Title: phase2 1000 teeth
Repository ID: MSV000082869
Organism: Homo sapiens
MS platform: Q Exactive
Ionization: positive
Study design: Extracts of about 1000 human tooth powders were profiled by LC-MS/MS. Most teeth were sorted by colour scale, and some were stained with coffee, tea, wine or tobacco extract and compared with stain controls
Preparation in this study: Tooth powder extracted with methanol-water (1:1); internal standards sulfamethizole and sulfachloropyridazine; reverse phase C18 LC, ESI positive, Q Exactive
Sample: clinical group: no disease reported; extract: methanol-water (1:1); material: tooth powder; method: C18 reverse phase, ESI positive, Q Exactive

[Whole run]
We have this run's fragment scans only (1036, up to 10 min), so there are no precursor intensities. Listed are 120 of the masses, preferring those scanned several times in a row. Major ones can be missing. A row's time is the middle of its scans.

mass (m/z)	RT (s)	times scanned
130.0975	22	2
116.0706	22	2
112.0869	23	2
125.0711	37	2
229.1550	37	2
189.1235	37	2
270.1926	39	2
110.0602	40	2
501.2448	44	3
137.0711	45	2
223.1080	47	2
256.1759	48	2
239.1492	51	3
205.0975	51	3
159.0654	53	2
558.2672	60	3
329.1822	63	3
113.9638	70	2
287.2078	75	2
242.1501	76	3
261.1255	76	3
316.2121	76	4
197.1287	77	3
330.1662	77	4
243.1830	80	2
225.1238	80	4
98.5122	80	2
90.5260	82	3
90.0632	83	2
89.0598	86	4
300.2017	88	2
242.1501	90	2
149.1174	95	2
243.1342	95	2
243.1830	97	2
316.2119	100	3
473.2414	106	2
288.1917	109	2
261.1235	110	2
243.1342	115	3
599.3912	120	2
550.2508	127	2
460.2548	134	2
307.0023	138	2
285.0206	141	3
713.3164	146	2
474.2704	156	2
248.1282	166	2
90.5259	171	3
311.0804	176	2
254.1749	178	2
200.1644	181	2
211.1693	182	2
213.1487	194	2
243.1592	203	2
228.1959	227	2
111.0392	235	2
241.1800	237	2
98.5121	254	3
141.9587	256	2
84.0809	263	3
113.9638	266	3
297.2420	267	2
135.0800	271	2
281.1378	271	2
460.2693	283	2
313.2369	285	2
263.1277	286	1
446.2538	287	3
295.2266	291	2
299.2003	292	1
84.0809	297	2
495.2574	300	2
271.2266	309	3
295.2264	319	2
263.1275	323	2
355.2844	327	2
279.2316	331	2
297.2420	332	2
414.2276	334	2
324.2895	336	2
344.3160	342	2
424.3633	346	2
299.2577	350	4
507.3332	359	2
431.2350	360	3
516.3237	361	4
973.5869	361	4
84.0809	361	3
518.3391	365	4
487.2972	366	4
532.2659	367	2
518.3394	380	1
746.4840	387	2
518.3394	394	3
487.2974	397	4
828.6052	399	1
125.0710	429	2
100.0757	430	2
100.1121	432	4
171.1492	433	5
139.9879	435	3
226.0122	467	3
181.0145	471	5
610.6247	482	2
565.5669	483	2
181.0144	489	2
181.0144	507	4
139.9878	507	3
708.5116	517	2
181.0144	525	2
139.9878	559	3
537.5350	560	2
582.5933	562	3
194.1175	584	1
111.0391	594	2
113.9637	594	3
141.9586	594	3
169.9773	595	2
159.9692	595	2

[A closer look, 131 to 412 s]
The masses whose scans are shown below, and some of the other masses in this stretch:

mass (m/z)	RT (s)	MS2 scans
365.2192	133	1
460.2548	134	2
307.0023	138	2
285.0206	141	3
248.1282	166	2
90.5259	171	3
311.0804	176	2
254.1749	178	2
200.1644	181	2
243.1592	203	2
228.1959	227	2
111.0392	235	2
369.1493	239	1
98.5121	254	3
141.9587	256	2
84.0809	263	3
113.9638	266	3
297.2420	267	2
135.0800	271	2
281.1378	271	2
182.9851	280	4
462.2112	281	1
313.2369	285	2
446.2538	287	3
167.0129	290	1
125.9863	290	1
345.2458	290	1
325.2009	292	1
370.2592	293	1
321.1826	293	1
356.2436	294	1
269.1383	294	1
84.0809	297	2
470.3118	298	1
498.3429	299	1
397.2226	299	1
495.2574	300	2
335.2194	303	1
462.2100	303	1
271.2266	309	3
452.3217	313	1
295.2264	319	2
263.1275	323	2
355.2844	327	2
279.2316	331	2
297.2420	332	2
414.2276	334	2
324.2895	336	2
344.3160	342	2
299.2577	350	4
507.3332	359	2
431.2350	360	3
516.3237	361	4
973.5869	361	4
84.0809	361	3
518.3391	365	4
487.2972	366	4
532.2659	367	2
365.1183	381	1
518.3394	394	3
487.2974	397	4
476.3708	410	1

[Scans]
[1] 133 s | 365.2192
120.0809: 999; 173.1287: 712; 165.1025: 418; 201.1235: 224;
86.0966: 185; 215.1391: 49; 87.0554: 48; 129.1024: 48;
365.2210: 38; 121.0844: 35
Ion formula probably C18H29N4O4+.
Assigned peaks: 365.2210: C18H29N4O4+ (precursor) | 215.1391: C10H19N2O3+ | 201.1235: C9H17N2O3+ | 173.1287: C8H17N2O2+ | 165.1025: C9H13N2O+ | 129.1024: C6H13N2O+ | 120.0809: C8H10N+ | 87.0554: C3H7N2O+ | 86.0966: C5H12N+

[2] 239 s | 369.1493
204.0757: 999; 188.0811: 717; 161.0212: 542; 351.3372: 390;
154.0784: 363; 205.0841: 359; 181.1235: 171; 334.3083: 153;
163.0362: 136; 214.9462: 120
Formula: undetermined. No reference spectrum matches.

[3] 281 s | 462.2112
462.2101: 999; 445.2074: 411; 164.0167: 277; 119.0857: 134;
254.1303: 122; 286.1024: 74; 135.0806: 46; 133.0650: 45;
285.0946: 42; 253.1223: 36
Small ions: 135.0806 C9H11O+, 119.0857 C9H11+. Formula: undetermined. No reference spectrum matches.

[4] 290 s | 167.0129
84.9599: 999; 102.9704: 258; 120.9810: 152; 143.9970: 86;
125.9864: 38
Likely inorganic or metal-containing ion.

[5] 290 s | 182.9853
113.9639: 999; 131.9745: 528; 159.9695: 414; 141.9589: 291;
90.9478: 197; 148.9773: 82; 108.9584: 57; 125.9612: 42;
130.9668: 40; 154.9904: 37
Reads as iron adduct ion (FeC5H7N2O2+).

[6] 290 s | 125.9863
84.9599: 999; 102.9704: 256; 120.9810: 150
Reads as calcium adduct ion (CaC3H4NO2+).

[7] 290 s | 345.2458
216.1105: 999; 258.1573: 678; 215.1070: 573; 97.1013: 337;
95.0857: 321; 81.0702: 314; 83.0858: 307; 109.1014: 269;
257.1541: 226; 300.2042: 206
Small ions: 109.1014 C8H13+, 97.1013 C7H13+, 95.0857 C7H11+, 83.0858 C6H11+, 81.0702 C6H9+. Formula: undetermined. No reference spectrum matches.

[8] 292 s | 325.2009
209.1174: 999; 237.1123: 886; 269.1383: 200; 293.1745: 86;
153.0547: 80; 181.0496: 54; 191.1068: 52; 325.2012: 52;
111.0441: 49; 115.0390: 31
Ion C18H29O5+, likely [M+H]+ of C18H28O5; structure open.
Assigned peaks: 325.2012: C18H29O5+ (precursor) | 293.1745: C17H25O4+ | 269.1383: C14H21O5+ | 237.1123: C13H17O4+ | 209.1174: C12H17O3+ | 191.1068: C12H15O2+ | 181.0496: C9H9O4+ | 153.0547: C8H9O3+ | 111.0441: C6H7O2+

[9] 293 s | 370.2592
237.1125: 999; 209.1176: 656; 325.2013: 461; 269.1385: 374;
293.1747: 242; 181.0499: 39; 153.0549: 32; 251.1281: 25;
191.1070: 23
Ion formula probably C20H36NO5+.
Assigned peaks: 325.2013: C18H29O5+ | 293.1747: C17H25O4+ | 269.1385: C14H21O5+ | 209.1176: C12H17O3+

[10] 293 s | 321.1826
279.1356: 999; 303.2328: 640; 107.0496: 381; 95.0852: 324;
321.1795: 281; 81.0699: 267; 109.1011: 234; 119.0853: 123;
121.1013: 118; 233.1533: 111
Ion C18H21N6+, likely [M+H]+ of C18H20N6; structure open. This scan alone may not settle the call.
Assigned peaks: 321.1795: C18H21N6+ (precursor) | 279.1356: C15H15N6+ | 121.1013: C9H13+ | 119.0853: C9H11+ | 109.1011: C8H13+ | 95.0852: C7H11+ | 81.0699: C6H9+

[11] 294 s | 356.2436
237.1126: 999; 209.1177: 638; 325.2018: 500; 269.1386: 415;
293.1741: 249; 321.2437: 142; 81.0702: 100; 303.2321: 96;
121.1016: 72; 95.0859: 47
Ion C19H34NO5+, likely [M+NH4]+ of C19H30O5; structure open. This scan alone may not settle the call.
Assigned peaks: 325.2018: C18H29O5+ | 293.1741: C17H25O4+ | 269.1386: C14H21O5+ | 209.1177: C12H17O3+ | 121.1016: C9H13+ | 95.0859: C7H11+ | 81.0702: C6H9+

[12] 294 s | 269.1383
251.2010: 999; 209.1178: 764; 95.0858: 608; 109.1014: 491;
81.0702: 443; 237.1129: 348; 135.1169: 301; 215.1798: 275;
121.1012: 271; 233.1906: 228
Ion C14H21O5+, likely [M+H]+ of C14H20O5; structure open.
Assigned peaks: 237.1129: C13H17O4+ | 209.1178: C12H17O3+ | 135.1169: C10H15+ | 121.1012: C9H13+ | 109.1014: C8H13+ | 95.0858: C7H11+ | 81.0702: C6H9+

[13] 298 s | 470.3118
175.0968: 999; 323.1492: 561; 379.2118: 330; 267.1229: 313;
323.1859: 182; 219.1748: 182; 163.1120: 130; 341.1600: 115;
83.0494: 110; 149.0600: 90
Ion C25H44NO7+, likely [M+NH4]+ of C25H40O7; structure open.
Assigned peaks: 341.1600: C17H25O7+ | 323.1859: C18H27O5+ | 267.1229: C14H19O5+ | 219.1748: C15H23O+ | 175.0968: C8H15O4+ | 163.1120: C11H15O+ | 149.0600: C9H9O2+ | 83.0494: C5H7O+
Ranked candidates for C25H40O7 [M+NH4]+: CCC(=O)OCC(CO)(CO)COC(=O)CCc1cc(C(C)(C)C)c(O)c(C(C)(C)C)c1 (in silico) 0.20 | something else 0.80

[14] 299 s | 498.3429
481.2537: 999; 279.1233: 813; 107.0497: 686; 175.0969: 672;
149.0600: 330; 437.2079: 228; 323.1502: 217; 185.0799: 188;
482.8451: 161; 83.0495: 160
Small ions: 107.0497 C7H7O+, 83.0495 C5H7O+. Formula: undetermined. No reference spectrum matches.

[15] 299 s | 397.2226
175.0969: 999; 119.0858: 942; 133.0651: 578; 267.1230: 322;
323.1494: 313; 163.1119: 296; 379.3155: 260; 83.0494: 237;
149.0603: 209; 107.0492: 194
Ion formula probably C21H33O7+.
Assigned peaks: 323.1494: C17H23O6+ | 267.1230: C14H19O5+ | 175.0969: C8H15O4+ | 163.1119: C11H15O+ | 149.0603: C9H9O2+ | 133.0651: C9H9O+ | 119.0858: C9H11+ | 107.0492: C7H7O+ | 83.0494: C5H7O+

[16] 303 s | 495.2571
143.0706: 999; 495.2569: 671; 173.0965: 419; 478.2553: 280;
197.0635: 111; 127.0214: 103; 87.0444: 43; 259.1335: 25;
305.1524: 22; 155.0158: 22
Small ions: 143.0706 C7H11O3+. Candidate ion formulas, none certain: C30H39O4S+, score 0.19. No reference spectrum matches.

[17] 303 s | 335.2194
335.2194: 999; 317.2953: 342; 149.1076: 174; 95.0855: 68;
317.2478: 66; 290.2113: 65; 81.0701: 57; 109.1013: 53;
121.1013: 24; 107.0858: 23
Ion formula C18H32NaO4+; adduct and structure open. Another ion of the same compound would help confirm this.

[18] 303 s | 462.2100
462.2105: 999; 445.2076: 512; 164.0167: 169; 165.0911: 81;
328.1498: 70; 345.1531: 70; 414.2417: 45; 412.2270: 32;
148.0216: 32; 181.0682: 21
Ion formula probably C22H33NNaO8+. Another ion of the same compound would help confirm this.
Assigned peaks: 462.2105: C22H33NNaO8+ (precursor) | 445.2076: C22H32NNaO7+• | 165.0911: C10H13O2+ | 164.0167: C2H7NNaO6+ | 148.0216: C2H7NNaO5+

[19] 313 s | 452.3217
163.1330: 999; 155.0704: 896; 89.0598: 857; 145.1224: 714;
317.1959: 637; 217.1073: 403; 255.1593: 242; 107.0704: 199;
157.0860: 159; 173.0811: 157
Likely Bis[2-(2-butoxyethoxy)ethyl] hexandioate, CCCCOCCOCCOC(=O)CCCCC(=O)OCCOCCOCCCC (C22H42O8, [M+NH4]+).
Assigned peaks: 217.1073: C10H17O5+ | 173.0811: C8H13O4+ | 163.1330: C8H19O3+ | 157.0860: C8H13O3+ | 155.0704: C8H11O3+ | 145.1224: C8H17O2+ | 107.0704: C4H11O3+ | 89.0598: C4H9O2+
Ranked candidates for C22H42O8 [M+NH4]+: Bis[2-(2-butoxyethoxy)ethyl] hexandioate, CCCCOCCOCCOC(=O)CCCCC(=O)OCCOCCOCCCC 0.70 | bis[2-(2-butoxyethoxy)ethyl] 2-propylpropanedioate, CCCCOCCOCCOC(=O)C(CCC)C(=O)OCCOCCOCCCC 0.03 | something else 0.27

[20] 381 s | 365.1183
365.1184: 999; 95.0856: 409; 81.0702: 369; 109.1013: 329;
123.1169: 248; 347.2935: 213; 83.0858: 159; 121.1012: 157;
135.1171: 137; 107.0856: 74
Small ions: 135.1171 C10H15+, 123.1169 C9H15+, 121.1012 C9H13+, 109.1013 C8H13+, 107.0856 C8H11+, 95.0856 C7H11+, 83.0858 C6H11+, 81.0702 C6H9+. Candidate ion formulas, none certain: C13H21N2O10+, score 0.40; C25H17O3+, score 0.14. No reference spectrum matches.

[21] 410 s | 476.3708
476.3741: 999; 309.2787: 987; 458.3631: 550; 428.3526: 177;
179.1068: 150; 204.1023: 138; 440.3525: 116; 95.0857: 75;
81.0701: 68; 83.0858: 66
Small ions: 95.0857 C7H11+, 83.0858 C6H11+, 81.0701 C6H9+. Candidate ion formulas, none certain: C27H51NNaO4+, score 0.14. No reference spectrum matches.

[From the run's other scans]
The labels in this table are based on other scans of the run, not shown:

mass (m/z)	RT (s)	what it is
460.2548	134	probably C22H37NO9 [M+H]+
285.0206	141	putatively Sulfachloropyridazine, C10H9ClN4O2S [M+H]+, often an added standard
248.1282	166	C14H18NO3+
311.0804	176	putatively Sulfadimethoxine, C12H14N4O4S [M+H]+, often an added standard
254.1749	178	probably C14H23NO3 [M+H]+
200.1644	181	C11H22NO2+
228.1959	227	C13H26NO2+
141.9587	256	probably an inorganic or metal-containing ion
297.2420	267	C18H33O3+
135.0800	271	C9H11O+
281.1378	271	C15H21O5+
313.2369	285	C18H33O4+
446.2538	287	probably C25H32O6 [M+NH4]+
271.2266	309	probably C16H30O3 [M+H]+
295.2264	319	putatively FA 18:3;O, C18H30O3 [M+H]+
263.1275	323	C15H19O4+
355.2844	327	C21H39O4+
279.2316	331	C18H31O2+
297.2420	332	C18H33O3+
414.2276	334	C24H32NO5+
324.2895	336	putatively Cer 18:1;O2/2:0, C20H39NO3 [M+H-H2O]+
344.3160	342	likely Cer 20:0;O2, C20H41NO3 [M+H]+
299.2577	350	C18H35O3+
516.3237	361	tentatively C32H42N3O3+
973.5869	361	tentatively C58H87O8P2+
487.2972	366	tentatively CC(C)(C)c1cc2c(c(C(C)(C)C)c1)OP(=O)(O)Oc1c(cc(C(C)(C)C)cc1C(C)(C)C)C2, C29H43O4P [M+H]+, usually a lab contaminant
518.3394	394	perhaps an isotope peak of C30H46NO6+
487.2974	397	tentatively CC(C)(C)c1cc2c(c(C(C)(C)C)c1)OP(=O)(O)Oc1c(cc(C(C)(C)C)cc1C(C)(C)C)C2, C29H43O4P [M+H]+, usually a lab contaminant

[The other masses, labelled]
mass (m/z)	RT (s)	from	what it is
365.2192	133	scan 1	tentatively C18H29N4O4+
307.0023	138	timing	probably [M+Na]+ of the molecule that gives 285.0206 (putatively Sulfachloropyridazine), often an added standard
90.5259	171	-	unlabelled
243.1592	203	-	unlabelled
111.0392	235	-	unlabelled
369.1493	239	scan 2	unlabelled
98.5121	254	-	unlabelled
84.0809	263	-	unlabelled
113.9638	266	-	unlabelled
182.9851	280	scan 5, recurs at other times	probably an iron adduct ion (perhaps background, or a peak's tail)
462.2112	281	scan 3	unlabelled
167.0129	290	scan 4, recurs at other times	probably an inorganic or metal-containing ion (perhaps background, or a peak's tail)
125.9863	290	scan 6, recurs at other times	probably a calcium adduct ion (perhaps background, or a peak's tail)
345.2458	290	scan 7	unlabelled
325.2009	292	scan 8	probably C18H28O5 [M+H]+
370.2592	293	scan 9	tentatively C20H36NO5+
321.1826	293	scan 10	probably C18H20N6 [M+H]+
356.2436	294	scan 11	probably C19H30O5 [M+NH4]+
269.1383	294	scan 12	probably C14H20O5 [M+H]+
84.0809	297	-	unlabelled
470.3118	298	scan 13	probably C25H40O7 [M+NH4]+
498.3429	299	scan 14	unlabelled
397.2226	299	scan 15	tentatively C21H33O7+
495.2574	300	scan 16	unlabelled
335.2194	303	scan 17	probably C18H32NaO4+
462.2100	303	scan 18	tentatively C22H33NNaO8+
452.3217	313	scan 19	likely Bis[2-(2-butoxyethoxy)ethyl] hexandioate, C22H42O8 [M+NH4]+, usually a lab contaminant
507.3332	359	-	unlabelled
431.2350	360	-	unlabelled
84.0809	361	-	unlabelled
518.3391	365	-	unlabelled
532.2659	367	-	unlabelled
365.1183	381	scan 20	unlabelled
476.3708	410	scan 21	unlabelled

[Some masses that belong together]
- At 141 s, 2 masses probably come from one molecule, putatively Sulfachloropyridazine (C10H9ClN4O2S), often an added standard: 285.0206 [M+H]+ and 307.0023 [M+Na]+.